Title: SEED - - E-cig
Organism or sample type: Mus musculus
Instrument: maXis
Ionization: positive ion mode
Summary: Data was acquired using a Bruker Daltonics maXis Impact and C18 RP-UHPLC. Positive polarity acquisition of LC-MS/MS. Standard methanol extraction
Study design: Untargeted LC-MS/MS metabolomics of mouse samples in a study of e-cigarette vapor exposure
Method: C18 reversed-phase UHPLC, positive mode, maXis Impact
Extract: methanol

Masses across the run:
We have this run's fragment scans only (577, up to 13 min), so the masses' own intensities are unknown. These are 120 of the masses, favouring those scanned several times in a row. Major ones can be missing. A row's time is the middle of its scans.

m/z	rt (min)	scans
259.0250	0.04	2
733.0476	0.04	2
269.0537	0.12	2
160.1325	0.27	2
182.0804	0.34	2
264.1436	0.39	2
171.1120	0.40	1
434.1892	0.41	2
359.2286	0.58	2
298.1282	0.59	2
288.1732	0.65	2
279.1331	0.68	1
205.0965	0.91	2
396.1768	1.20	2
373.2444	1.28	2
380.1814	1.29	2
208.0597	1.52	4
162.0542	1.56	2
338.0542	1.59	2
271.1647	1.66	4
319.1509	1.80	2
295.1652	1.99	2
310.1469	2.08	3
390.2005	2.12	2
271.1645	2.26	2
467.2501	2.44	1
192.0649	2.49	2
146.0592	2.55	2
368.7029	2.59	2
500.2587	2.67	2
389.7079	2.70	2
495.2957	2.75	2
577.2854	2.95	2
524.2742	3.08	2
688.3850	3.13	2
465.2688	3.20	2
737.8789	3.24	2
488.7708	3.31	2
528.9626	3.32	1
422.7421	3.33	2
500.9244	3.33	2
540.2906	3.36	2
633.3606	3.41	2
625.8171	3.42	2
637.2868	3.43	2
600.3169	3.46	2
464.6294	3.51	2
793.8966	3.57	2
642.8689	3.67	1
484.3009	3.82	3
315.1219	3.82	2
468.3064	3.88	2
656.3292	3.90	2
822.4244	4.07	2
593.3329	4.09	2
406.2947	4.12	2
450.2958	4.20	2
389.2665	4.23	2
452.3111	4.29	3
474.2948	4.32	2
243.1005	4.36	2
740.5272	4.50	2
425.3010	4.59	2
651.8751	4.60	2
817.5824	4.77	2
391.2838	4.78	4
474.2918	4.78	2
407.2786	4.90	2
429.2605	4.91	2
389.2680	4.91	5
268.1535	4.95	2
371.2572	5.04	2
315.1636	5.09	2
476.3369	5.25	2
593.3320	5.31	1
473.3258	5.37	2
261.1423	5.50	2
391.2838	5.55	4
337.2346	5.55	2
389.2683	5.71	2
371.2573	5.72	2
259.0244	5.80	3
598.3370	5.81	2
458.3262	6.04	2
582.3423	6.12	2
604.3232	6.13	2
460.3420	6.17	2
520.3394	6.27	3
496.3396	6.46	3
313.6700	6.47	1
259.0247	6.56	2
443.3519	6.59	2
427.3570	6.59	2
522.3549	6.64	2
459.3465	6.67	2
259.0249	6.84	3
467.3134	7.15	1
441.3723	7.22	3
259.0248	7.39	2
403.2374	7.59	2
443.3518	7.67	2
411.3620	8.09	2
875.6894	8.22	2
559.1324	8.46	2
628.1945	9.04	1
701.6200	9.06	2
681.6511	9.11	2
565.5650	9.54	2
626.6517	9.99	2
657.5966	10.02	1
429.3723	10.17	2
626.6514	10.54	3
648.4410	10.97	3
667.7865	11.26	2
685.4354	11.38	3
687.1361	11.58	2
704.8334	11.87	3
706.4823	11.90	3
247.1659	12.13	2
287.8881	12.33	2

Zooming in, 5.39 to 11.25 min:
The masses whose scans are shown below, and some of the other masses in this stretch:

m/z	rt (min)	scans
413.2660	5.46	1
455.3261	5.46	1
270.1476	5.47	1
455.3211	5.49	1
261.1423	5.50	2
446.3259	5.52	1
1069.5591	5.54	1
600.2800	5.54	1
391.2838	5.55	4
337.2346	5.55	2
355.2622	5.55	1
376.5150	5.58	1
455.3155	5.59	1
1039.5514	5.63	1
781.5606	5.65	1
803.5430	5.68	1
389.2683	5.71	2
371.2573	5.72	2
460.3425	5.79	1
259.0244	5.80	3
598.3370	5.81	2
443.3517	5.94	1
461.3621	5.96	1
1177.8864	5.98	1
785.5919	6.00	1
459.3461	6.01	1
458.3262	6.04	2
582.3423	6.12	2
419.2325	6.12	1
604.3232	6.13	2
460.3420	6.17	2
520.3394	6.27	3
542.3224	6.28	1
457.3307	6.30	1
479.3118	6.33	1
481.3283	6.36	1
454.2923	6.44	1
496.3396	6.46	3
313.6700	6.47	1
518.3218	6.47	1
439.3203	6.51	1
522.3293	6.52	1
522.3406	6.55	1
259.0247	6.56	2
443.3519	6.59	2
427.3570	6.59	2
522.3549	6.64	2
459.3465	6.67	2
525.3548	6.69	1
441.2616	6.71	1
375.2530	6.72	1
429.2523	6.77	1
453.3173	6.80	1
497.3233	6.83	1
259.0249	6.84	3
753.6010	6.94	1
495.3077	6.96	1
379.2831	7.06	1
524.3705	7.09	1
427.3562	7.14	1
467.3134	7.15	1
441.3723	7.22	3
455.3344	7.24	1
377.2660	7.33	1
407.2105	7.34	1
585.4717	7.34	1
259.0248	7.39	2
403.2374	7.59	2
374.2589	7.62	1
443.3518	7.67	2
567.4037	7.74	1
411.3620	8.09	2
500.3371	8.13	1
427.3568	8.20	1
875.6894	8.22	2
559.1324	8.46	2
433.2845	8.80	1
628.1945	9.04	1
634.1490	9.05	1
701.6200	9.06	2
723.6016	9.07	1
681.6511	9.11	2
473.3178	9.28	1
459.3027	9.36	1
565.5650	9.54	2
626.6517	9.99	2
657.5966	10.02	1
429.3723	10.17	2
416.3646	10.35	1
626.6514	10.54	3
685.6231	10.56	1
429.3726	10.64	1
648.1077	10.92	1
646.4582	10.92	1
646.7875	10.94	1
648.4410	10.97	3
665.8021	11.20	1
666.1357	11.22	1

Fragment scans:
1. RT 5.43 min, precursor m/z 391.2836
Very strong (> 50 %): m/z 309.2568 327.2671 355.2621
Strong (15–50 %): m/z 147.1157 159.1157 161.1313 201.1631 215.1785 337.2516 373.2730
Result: [M+H]+, C24H38O4, CC(CCC(=O)O)C1CCC2C3CCC4CC(O)CCC4(C)C3CC(=O)C12C, 12-Ketolithocholic acid [level 2]. Class: Lipids and lipid-like molecules > Steroids and steroid derivatives.
Assigned peaks:
147.1157 C11H15+
159.1157 C12H15+
161.1313 C12H17+
201.1631 C15H21+
215.1785 C16H23+
309.2568 C23H33+
327.2671 C23H35O+ (loss of CH2O2 + H2O)
337.2516 C24H33O+ (loss of 3 H2O)
355.2621 C24H35O2+ (loss of 2 H2O)
373.2730 C24H37O3+ (loss of H2O)

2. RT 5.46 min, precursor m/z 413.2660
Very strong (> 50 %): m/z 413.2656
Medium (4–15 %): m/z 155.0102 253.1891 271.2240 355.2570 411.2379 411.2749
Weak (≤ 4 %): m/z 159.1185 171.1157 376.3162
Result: Ion formula C24H38NaO4+; adduct and structure open. Another ion of the same compound would help confirm this.

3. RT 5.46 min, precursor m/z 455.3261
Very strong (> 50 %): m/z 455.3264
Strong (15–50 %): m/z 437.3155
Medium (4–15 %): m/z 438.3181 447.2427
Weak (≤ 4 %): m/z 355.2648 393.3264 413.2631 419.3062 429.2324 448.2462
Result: Ion C28H43N2O3+, likely [M+H]+ of C28H42N2O3; structure open. (p = 0.76).
Assigned peaks:
437.3155 C28H41N2O2+ (loss of H2O)
455.3264 C28H43N2O3+ (precursor)

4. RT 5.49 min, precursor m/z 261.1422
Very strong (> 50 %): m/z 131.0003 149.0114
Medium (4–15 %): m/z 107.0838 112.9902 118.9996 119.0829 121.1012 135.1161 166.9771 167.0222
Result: Small ions: 135.1161 C10H15+, 121.1012 C9H13+.

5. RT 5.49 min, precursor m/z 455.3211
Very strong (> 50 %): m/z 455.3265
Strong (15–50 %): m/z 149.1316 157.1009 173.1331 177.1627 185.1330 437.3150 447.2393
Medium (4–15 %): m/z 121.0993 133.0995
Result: Small ions: 157.1009 C12H13+, 149.1316 C11H17+, 133.0995 C10H13+.

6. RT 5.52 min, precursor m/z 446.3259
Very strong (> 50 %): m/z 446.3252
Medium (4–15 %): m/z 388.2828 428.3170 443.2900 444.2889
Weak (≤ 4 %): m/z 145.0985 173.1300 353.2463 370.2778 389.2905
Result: Ion formula C27H44NO4+; adduct and structure open.

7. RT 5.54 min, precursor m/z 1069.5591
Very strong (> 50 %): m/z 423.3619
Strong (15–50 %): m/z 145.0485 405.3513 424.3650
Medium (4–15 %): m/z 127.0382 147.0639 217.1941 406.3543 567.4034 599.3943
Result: Ion formula C54H85O21+; adduct and structure open.

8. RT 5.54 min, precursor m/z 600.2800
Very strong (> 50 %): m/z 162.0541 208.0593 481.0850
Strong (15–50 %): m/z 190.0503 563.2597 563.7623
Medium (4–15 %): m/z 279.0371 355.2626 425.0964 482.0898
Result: Unassigned.

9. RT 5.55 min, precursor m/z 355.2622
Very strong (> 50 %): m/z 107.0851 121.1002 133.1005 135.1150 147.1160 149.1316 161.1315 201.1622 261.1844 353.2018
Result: Appears at about the same time as scan 1, and the two masses fit one molecule, C24H38O4, as [M+H]+ there and [M+H-2H2O]+ here. The ion is then C24H35O2+.
Possible structures for C24H38O4 [M+H-2H2O]+ (probability):
3alpha,12beta-Dihydroxy-5beta-chol-9(11)-en-24-oic Acid, CC(CCC(=O)O)C1CCC2C3CCC4CC(O)CCC4(C)C3=CC(O)C12C (7%)
CC(CCC(=O)O)C1CCC2C3C(O)CC4CCC=CC4(C)C3CC(O)C12C (3%)
not listed (90%)
Assigned peaks:
107.0851 C8H11+
121.1002 C9H13+
133.1005 C10H13+
135.1150 C10H15+
147.1160 C11H15+
149.1316 C11H17+
161.1315 C12H17+
201.1622 C15H21+
261.1844 C17H25O2+ (loss of C7H10)

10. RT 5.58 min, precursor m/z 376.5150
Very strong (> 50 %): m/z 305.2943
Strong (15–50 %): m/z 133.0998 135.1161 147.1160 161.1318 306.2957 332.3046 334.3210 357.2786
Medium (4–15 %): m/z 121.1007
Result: Small ions: 161.1318 C12H17+, 147.1160 C11H15+, 135.1161 C10H15+, 133.0998 C10H13+, 121.1007 C9H13+.

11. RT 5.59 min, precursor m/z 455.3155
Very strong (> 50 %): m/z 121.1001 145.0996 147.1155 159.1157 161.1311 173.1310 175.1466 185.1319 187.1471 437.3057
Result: Ion formula C29H43O4+; adduct and structure open. This scan alone may not settle the call. (p = 0.96).
Assigned peaks:
121.1001 C9H13+
145.0996 C11H13+
147.1155 C11H15+
159.1157 C12H15+
161.1311 C12H17+
173.1310 C13H17+
175.1466 C13H19+
185.1319 C14H17+
187.1471 C14H19+

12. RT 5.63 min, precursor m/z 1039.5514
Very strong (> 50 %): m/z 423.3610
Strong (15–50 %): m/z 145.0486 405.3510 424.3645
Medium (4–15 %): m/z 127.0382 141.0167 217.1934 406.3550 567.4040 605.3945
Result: [M+H]+ of C53H82O20; probably 3-Rha(1-2)Ara(1-2)GluA-22-DDMP Soyasaponenol B (NMR), CC1=C(O)C(=O)CC(OC2CC(C)(C)CC3C4=CCC5C6(C)CCC(OC7OC(C(=O)O)C(O)C(O)C7OC7OCC(O)C(O)C7OC7OC(C)C(O)C(O)C7O)C(C)(CO)C6CCC5(C)C4(C)CCC23C)O1 or a near isomer. (p = 0.80). Likely class: Organooxygen compounds.
Assigned peaks:
127.0382 C6H7O3+
141.0167 C6H5O4+
145.0486 C6H9O4+
217.1934 C16H25+
405.3510 C30H45+
423.3610 C30H47O+

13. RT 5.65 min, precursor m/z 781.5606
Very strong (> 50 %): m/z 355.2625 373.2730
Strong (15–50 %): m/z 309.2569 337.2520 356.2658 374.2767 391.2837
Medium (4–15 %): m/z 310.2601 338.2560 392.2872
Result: Ion formula C48H77O8+; adduct and structure open. (p = 1.00). Likely class: Steroids and steroid derivatives.
Assigned peaks:
309.2569 C23H33+
337.2520 C24H33O+
355.2625 C24H35O2+
373.2730 C24H37O3+
391.2837 C24H39O4+

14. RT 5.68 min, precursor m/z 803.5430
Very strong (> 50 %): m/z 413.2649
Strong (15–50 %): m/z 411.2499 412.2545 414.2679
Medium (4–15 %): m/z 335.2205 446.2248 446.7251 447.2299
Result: Ion formula C48H76NaO8+; adduct and structure open. (p = 1.00). Likely class: Steroids and steroid derivatives.
Assigned peaks:
335.2205 C20H31O4+

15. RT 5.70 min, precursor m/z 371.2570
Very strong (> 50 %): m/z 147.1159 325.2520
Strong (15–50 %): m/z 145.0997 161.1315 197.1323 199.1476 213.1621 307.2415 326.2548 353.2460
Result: Ion formula C24H35O3+; adduct and structure open. (p = 1.00). Likely class: Steroids and steroid derivatives.
Assigned peaks:
145.0997 C11H13+
147.1159 C11H15+
161.1315 C12H17+
197.1323 C15H17+
199.1476 C15H19+
213.1621 C16H21+
307.2415 C23H31+ (loss of CH2O2 + H2O)
325.2520 C23H33O+ (loss of CH2O2)
353.2460 C24H33O2+ (loss of H2O)

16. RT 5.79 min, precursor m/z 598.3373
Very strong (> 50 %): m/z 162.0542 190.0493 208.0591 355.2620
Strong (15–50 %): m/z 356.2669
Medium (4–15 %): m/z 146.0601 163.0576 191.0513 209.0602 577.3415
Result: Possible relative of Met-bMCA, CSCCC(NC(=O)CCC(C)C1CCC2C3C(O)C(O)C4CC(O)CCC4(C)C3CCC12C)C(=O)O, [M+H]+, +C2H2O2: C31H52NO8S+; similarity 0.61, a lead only.

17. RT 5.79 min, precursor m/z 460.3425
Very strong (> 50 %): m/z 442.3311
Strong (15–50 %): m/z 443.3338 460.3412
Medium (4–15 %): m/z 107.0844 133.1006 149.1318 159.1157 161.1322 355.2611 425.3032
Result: Best ion formula, uncertain: C28H46NO4+. (p = 0.54).
Assigned peaks:
107.0844 C8H11+
133.1006 C10H13+
149.1318 C11H17+
159.1157 C12H15+
161.1322 C12H17+
355.2611 C24H35O2+
425.3032 C28H41O3+ (loss of H2O + NH3)
442.3311 C28H44NO3+ (loss of H2O)
460.3412 C28H46NO4+ (precursor)

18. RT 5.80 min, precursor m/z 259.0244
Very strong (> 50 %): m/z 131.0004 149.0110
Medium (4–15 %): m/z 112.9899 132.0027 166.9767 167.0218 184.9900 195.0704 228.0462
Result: Likely metal adduct ion. (p = 0.82)

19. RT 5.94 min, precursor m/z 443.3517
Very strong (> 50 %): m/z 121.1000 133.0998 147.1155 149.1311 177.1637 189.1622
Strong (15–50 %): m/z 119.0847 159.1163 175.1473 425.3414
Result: Ion formula C29H47O3+; adduct and structure open. (p = 1.00).
Assigned peaks:
119.0847 C9H11+
121.1000 C9H13+
133.0998 C10H13+
147.1155 C11H15+
149.1311 C11H17+
159.1163 C12H15+
175.1473 C13H19+
189.1622 C14H21+

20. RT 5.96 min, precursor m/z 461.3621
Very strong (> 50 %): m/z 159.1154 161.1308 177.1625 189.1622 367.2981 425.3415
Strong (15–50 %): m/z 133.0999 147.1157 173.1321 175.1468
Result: Ion C29H49O4+, likely [M+H]+ of C29H48O4; structure open. (p = 0.80).
Assigned peaks:
133.0999 C10H13+
147.1157 C11H15+
159.1154 C12H15+
161.1308 C12H17+
173.1321 C13H17+
175.1468 C13H19+
177.1625 C13H21+
189.1622 C14H21+
367.2981 C26H39O+

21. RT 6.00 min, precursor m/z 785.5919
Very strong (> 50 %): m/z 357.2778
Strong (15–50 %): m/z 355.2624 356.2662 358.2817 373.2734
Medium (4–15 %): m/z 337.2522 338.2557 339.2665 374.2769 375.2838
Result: Ion formula C48H81O8+; adduct and structure open. (p = 1.00). Likely class: Steroids and steroid derivatives.
Assigned peaks:
337.2522 C24H33O+
339.2665 C24H35O+
355.2624 C24H35O2+
357.2778 C24H37O2+
373.2734 C24H37O3+

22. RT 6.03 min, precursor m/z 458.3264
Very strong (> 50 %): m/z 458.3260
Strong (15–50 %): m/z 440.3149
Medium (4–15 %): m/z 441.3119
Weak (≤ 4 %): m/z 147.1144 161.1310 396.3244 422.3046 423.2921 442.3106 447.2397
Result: Ion formula C28H44NO4+; adduct and structure open. (p = 0.99).
Assigned peaks:
161.1310 C12H17+
396.3244 C27H42NO+ (loss of CH2O3)
422.3046 C28H40NO2+ (loss of 2 H2O)
440.3149 C28H42NO3+ (loss of H2O)
458.3260 C28H44NO4+ (precursor)

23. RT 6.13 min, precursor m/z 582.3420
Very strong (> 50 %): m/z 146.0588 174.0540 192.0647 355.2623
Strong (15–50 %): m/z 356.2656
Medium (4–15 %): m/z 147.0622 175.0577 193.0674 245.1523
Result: Best formula C31H51NO7S as [M+H]+; not identified further.
Assigned peaks:
146.0588 C9H8NO+
174.0540 C10H8NO2+
192.0647 C10H10NO3+
245.1523 C16H21O2+

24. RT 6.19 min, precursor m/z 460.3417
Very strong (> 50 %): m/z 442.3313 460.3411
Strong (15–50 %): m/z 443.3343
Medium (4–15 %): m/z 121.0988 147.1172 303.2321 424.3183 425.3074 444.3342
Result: Ion C28H46NO4+, likely [M+H]+ of C28H45NO4; structure open. (p = 0.80).
Assigned peaks:
424.3183 C28H42NO2+ (loss of 2 H2O)
442.3313 C28H44NO3+ (loss of H2O)
460.3411 C28H46NO4+ (precursor)

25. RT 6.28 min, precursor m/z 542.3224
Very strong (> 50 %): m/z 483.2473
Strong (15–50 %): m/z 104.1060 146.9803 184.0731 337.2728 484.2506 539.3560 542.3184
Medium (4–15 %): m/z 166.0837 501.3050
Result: Ion C26H50NNaO7P+, likely [M+Na]+ of C26H50NO7P; structure open. (p = 0.95). Likely class: Glycerophospholipids.
Assigned peaks:
104.1060 C5H14NO+
146.9803 C2H5NaO4P+
166.0837 C7H13NNaO2+
337.2728 C21H37O3+
483.2473 C23H41NaO7P+ (loss of C3H9N)
542.3184 C26H50NNaO7P+ (precursor)

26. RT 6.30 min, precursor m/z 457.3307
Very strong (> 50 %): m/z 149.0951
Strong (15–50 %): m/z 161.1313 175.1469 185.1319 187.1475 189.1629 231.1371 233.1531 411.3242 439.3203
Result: Ion formula C29H45O4+; adduct and structure open. (p = 1.00).
Possible structures for C29H44O4 [M+H]+ (probability):
30-Norhederagenin, C=C1CCC2(C(=O)O)CCC3(C)C(=CCC4C5(C)CCC(O)C(C)(CO)C5CCC43C)C2C1 (12%)
CC1=C2C3=CCC4C5(C)CC(O)C(O)C(C)C5CCC4(C)C3(C)CCC2(C(=O)O)CCC1C (5%)
not listed (83%)
Assigned peaks:
149.0951 C10H13O+
161.1313 C12H17+
175.1469 C13H19+
185.1319 C14H17+
187.1475 C14H19+
189.1629 C14H21+
231.1371 C15H19O2+
233.1531 C15H21O2+
411.3242 C28H43O2+ (loss of CH2O2)
439.3203 C29H43O3+ (loss of H2O)

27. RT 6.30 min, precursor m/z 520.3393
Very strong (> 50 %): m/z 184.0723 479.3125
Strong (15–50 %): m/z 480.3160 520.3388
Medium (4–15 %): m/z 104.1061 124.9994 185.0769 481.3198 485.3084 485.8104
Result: Comes out with scan 25, and the two masses fit one molecule, C26H50NO7P, as [M+Na]+ there and [M+H]+ here. lysophosphatidylcholine; LPC 18:2; C26H50NO7P; [M+H]+.
Assigned peaks:
104.1061 C5H14NO+
124.9994 C2H6O4P+
184.0723 C5H15NO4P+
479.3125 C24H48O7P+ (loss of C2H3N)
520.3388 C26H51NO7P+ (precursor)

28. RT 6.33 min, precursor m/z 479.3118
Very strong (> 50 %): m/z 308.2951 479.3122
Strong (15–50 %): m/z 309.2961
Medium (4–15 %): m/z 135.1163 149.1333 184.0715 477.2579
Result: Best ion formula, uncertain: C29H44NaO4+. This scan alone may not settle the call.

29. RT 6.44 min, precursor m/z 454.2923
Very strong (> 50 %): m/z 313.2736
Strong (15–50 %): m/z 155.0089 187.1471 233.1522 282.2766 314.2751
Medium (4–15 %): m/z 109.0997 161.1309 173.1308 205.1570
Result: Fragments are those of a lysophosphatidylethanolamine. Mass fits LPE 16:0, C21H44NO7P, as [M+H]+.
Assigned peaks:
109.0997 C8H13+
155.0089 C3H8O5P+
161.1309 C12H17+
173.1308 C13H17+
187.1471 C14H19+
205.1570 C14H21O+
233.1522 C15H21O2+
282.2766 C18H36NO+

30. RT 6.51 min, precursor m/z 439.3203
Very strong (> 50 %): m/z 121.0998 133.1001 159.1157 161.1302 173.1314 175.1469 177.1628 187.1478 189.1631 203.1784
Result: Ion formula C29H43O3+; adduct and structure open. (p = 1.00).
Assigned peaks:
121.0998 C9H13+
133.1001 C10H13+
159.1157 C12H15+
173.1314 C13H17+
175.1469 C13H19+
177.1628 C13H21+
187.1478 C14H19+
189.1631 C14H21+
203.1784 C15H23+

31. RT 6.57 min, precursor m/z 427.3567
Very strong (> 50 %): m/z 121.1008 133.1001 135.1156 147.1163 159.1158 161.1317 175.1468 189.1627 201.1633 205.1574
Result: Ion formula C29H47O2+; adduct and structure open. (p = 1.00).
Assigned peaks:
121.1008 C9H13+
133.1001 C10H13+
135.1156 C10H15+
147.1163 C11H15+
159.1158 C12H15+
161.1317 C12H17+
175.1468 C13H19+
189.1627 C14H21+
201.1633 C15H21+
205.1574 C14H21O+

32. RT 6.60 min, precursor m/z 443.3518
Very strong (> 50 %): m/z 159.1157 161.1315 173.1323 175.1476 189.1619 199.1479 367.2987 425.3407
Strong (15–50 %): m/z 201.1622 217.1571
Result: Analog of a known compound (C=C(C)C1CCC2(C(=O)O)CCC3(C)C(CCC4C5(C)CCC(=O)C(C)(C)C5C(O)CC43C)C12); mass difference -27.9949, -CO. Formula C29H46O3, [M+H]+. The link is tentative.
Assigned peaks:
159.1157 C12H15+
161.1315 C12H17+
173.1323 C13H17+
175.1476 C13H19+
189.1619 C14H21+
199.1479 C15H19+
201.1622 C15H21+
217.1571 C15H21O+
425.3407 C29H45O2+ (loss of H2O)

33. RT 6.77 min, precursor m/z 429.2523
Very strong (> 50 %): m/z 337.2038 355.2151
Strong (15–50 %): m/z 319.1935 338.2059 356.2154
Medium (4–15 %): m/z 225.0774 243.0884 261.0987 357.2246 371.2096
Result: Ranked ion formulas (unconfirmed): C20H37N4O4S+ 0.08.

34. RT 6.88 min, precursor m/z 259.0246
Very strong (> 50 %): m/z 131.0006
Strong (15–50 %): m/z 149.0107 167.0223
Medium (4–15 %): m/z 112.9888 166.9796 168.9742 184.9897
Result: Likely metal adduct ion. (p = 0.82)

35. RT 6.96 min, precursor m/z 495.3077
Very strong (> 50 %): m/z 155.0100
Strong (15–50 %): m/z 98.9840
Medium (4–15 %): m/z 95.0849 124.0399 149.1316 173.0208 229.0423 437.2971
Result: Ion C24H48O8P+, likely [M+H]+ of C24H47O8P; structure open. (p = 0.96). Likely class: Glycerophospholipids.
Assigned peaks:
95.0849 C7H11+
98.9840 H4O4P+
149.1316 C11H17+
155.0100 C3H8O5P+
173.0208 C3H10O6P+

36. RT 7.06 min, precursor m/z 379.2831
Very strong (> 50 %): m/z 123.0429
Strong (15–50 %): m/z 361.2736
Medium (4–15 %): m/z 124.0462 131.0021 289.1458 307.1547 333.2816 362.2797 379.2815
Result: Ranked ion formulas (unconfirmed): C23H39O4+ 0.90.

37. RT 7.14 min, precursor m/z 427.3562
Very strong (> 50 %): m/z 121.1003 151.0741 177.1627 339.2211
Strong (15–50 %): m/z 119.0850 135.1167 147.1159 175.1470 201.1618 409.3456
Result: Ion formula C29H47O2+; adduct and structure open. (p = 1.00).
Assigned peaks:
119.0850 C9H11+
121.1003 C9H13+
135.1167 C10H15+
147.1159 C11H15+
151.0741 C9H11O2+
175.1470 C13H19+
177.1627 C13H21+
201.1618 C15H21+
409.3456 C29H45O+ (loss of H2O)

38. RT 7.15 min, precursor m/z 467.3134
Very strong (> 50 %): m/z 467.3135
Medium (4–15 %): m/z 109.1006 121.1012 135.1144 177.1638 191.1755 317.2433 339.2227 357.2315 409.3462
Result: Small ions: 121.1012 C9H13+, 109.1006 C8H13+.

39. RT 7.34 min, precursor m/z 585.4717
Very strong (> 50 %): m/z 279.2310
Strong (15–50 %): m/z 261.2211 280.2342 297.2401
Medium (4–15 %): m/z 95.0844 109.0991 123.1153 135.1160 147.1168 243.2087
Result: Best ion formula, uncertain: C34H65O7+.
Assigned peaks:
95.0844 C7H11+
123.1153 C9H15+
135.1160 C10H15+
147.1168 C11H15+
243.2087 C18H27+
261.2211 C18H29O+
279.2310 C18H31O2+
297.2401 C18H33O3+

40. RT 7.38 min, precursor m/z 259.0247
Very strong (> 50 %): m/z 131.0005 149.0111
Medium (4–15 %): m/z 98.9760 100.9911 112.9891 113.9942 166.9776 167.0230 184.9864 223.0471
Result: Likely metal adduct ion. (p = 0.82)

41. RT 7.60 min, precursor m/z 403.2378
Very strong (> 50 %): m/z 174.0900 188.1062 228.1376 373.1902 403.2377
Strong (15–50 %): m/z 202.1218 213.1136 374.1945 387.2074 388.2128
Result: Ranked ion formulas (unconfirmed): C26H31N2O2+ 0.71. Top candidate: [M+H]+ of C26H30N2O2. Assuming C26H31N2O2+: assigned ions: 373.1902 C24H25N2O2+, 228.1376 C15H18NO+, 202.1218 C13H16NO+, 188.1062 C12H14NO+, 174.0900 C11H12NO+.

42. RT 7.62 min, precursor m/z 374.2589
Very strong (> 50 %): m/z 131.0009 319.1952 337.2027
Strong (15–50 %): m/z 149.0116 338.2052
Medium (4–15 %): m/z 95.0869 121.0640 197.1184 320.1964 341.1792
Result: No confident match or formula.

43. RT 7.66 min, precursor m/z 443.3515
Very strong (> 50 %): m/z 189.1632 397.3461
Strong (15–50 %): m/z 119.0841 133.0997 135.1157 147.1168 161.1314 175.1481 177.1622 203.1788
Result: Ion formula C29H47O3+; adduct and structure open. (p = 0.99).
Possible structures for C29H46O3 [M+H]+ (probability):
CC(=O)C1CCC2(C=O)CCC3(C)C(CCC4C5(C)CCC(O)C(C)(C)C5CCC43C)C12 (19%)
C=C(C)C1CCC2(C(=O)O)CCC3C(CCC4C3(C)CCC3C(C)(C)C(O)CCC34C)C12 (8%)
not listed (73%)
Assigned peaks:
119.0841 C9H11+
133.0997 C10H13+
135.1157 C10H15+
147.1168 C11H15+
161.1314 C12H17+
177.1622 C13H21+
189.1632 C14H21+
203.1788 C15H23+
397.3461 C28H45O+ (loss of CH2O2)

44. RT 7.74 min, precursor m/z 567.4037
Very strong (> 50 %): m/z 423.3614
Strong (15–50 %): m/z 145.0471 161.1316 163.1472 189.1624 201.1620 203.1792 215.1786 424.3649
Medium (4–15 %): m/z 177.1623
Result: Best ion formula, uncertain: C36H55O5+. (p = 0.88). Likely class: Prenol lipids.
Possible structures for C36H56O6 [M+H-H2O]+ (probability):
CC1=C(O)C(=O)CC(OC2CC(C)(C)CC3C4=CCC5C6(C)CCC(O)C(C)(CO)C6CCC5(C)C4(C)CCC23C)O1 (14%)
not listed (86%)
Assigned peaks:
161.1316 C12H17+
163.1472 C12H19+
177.1623 C13H21+
189.1624 C14H21+
201.1620 C15H21+
203.1792 C15H23+
215.1786 C16H23+
423.3614 C30H47O+

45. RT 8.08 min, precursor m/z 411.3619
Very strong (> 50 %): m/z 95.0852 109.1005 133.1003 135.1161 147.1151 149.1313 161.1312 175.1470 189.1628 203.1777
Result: Ion C29H47O+, likely [M+H]+ of C29H46O; structure open. (p = 0.83). Likely class: Prenol lipids.
Possible structures for C29H46O [M+H]+ (probability):
CC1(C)CCC2CCC3(C)C(=CCC4C5(C)CCC(=O)C(C)(C)C5CCC43C)C2C1 (29%)
CC1CCC2(C)CCC3(C)C(=CCC4C5(C)CCC(=O)C(C)C5CCC43C)C2C1C (3%)
not listed (68%)
Assigned peaks:
95.0852 C7H11+
109.1005 C8H13+
133.1003 C10H13+
135.1161 C10H15+
147.1151 C11H15+
149.1313 C11H17+
161.1312 C12H17+
175.1470 C13H19+
189.1628 C14H21+
203.1777 C15H23+

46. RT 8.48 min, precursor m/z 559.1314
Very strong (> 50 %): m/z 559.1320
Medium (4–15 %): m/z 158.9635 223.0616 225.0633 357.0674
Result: Likely siloxane background ion. This scan alone may not settle the call. (p = 0.93)

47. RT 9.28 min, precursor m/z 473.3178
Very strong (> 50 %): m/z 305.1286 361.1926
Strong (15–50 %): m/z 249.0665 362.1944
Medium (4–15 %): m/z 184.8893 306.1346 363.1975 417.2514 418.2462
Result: Ion C29H46O3P+, likely [M+H]+ of C29H45O3P; structure open.

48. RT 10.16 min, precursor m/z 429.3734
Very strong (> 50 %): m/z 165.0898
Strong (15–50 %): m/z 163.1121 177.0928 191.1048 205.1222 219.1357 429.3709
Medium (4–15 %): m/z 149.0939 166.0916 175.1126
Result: Ion formula C29H49O2+; adduct and structure open. (p = 0.94). Likely class: Prenol lipids. This scan alone may not settle the call.
Assigned peaks:
165.0898 C10H13O2+
191.1048 C12H15O2+
219.1357 C14H19O2+
429.3709 C29H49O2+ (precursor)

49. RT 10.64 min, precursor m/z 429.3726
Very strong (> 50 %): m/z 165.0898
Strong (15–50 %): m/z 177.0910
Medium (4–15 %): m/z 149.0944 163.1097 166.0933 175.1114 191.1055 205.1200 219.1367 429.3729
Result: Ion formula C29H49O2+; adduct and structure open. (p = 0.99). Likely class: Prenol lipids.
Possible structures (probability):
Cc1c(C)c2c(c(C)c1O)C=CC(C)(CCCC(C)CCCC(C)CCCC(C)C)O2 as [M+H]+ (12%)
Tocopherylquinone, CC1=C(C)C(=O)C(CCC(C)(O)CCCC(C)CCCC(C)CCCC(C)C)=C(C)C1=O as [M+H-H2O]+ (9%)
Cc1c(C)c2c(c(C)c1O)CCC(C)(CCCC(C)CCCC(C)CCCC(C)(C)O)O2 as [M+H-H2O]+ (4%)
13-hydroxy-alpha-tocopherol, Cc1c(C)c2c(c(C)c1O)CCC(C)(CCCC(C)CCCC(C)CCCC(C)CO)O2 as [M+H-H2O]+ (3%)
not listed (72%)
Assigned peaks:
149.0944 C10H13O+
165.0898 C10H13O2+
175.1114 C12H15O+
191.1055 C12H15O2+
205.1200 C13H17O2+
219.1367 C14H19O2+
429.3729 C29H49O2+ (precursor)

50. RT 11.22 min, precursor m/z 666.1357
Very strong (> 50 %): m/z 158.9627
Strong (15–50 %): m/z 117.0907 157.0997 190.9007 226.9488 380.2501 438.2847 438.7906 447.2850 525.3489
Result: Small ions: 157.0997 C12H13+, 117.0907 C6H13O2+.

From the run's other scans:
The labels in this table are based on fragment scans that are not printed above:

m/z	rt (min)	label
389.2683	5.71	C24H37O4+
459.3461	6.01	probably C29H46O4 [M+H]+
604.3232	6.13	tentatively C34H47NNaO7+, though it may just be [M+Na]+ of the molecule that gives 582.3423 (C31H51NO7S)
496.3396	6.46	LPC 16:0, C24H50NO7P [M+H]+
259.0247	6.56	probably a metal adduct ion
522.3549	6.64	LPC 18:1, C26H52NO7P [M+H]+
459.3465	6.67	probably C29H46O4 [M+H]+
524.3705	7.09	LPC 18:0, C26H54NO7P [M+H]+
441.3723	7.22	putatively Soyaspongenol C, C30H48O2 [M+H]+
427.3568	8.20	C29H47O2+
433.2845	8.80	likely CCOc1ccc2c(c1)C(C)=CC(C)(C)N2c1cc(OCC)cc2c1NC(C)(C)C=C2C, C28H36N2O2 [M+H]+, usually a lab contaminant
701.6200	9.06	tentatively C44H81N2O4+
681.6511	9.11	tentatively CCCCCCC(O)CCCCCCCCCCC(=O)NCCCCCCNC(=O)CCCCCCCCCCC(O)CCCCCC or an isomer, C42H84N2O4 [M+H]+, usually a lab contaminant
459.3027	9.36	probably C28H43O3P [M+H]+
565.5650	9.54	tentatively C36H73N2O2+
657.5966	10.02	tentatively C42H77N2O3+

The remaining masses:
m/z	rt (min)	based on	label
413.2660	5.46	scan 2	probably C24H38NaO4+
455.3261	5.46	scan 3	probably C28H42N2O3 [M+H]+
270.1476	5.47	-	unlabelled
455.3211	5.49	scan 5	unlabelled
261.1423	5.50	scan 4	unlabelled
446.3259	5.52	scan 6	probably C27H44NO4+
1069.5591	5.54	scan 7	probably C54H85O21+
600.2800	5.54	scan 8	unlabelled
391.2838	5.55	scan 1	putatively 12-Ketolithocholic acid, C24H38O4 [M+H]+
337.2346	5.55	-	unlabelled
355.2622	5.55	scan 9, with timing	probably [M+H-2H2O]+ of the molecule that gives 391.2838 (putatively 12-Ketolithocholic acid)
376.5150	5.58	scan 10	unlabelled
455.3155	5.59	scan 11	probably C29H43O4+
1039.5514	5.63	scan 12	likely 3-Rha(1-2)Ara(1-2)GluA-22-DDMP Soyasaponenol B (NMR) or an isomer, C53H82O20 [M+H]+
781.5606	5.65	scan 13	C48H77O8+
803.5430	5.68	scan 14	C48H76NaO8+
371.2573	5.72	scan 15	C24H35O3+
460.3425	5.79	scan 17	tentatively C28H46NO4+
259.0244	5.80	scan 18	probably a metal adduct ion
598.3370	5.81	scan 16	unlabelled
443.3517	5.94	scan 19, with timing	probably [M+H-H2O]+ of the molecule that gives 461.3621 (C29H48O4)
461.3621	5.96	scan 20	probably C29H48O4 [M+H]+
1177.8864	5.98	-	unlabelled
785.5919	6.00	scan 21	C48H81O8+
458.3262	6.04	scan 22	C28H44NO4+
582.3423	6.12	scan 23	probably C31H51NO7S [M+H]+
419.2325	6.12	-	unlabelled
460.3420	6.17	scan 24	probably C28H45NO4 [M+H]+
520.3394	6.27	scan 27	LPC 18:2, C26H50NO7P [M+H]+
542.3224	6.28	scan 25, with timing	probably [M+Na]+ of the molecule that gives 520.3394 (LPC 18:2)
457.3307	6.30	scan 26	C29H45O4+
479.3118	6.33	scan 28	tentatively C29H44NaO4+
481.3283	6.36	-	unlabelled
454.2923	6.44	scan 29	LPE 16:0, C21H44NO7P [M+H]+
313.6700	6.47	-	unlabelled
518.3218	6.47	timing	probably [M+Na]+ of the molecule that gives 496.3396 (LPC 16:0)
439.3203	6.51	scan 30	C29H43O3+
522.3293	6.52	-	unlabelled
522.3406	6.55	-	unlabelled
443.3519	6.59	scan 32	probably C29H46O3 [M+H]+
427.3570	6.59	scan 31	C29H47O2+
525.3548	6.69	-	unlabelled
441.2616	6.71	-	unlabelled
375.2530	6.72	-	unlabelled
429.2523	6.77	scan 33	unlabelled
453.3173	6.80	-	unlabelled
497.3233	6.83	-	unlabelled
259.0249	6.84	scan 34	probably a metal adduct ion
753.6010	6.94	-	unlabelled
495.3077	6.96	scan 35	probably C24H47O8P [M+H]+
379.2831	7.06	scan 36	unlabelled
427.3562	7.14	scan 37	C29H47O2+
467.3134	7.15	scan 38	unlabelled
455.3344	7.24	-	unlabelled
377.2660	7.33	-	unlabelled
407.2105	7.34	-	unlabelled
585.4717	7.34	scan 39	tentatively C34H65O7+
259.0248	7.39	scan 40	probably a metal adduct ion
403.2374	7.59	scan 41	unlabelled
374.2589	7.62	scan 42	unlabelled
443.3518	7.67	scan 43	C29H47O3+
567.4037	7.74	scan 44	tentatively C36H55O5+
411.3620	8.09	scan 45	probably C29H46O [M+H]+
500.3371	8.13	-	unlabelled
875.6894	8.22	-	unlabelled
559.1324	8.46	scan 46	probably a siloxane background ion
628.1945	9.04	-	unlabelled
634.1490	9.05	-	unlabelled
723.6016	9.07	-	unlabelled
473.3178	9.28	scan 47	probably C29H45O3P [M+H]+
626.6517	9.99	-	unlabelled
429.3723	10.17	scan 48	probably C29H49O2+
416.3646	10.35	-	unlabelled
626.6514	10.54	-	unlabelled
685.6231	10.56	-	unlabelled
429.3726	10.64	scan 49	C29H49O2+
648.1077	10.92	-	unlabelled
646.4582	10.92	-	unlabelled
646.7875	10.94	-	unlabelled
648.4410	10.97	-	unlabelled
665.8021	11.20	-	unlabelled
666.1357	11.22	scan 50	unlabelled

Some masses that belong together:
- At 5.55 min, 2 masses probably come from one molecule, putatively 12-Ketolithocholic acid (C24H38O4): 391.2838 [M+H]+ and 355.2622 [M+H-2H2O]+.
- At 5.96 min, 2 masses probably come from one molecule, C29H48O4: 461.3621 [M+H]+ and 443.3517 [M+H-H2O]+.
- At 6.27 min, 2 masses probably come from one molecule, LPC 18:2 (C26H50NO7P): 520.3394 [M+H]+ and 542.3224 [M+Na]+.
- At 6.46 min, 2 masses probably come from one molecule, LPC 16:0 (C24H50NO7P): 496.3396 [M+H]+ and 518.3218 [M+Na]+.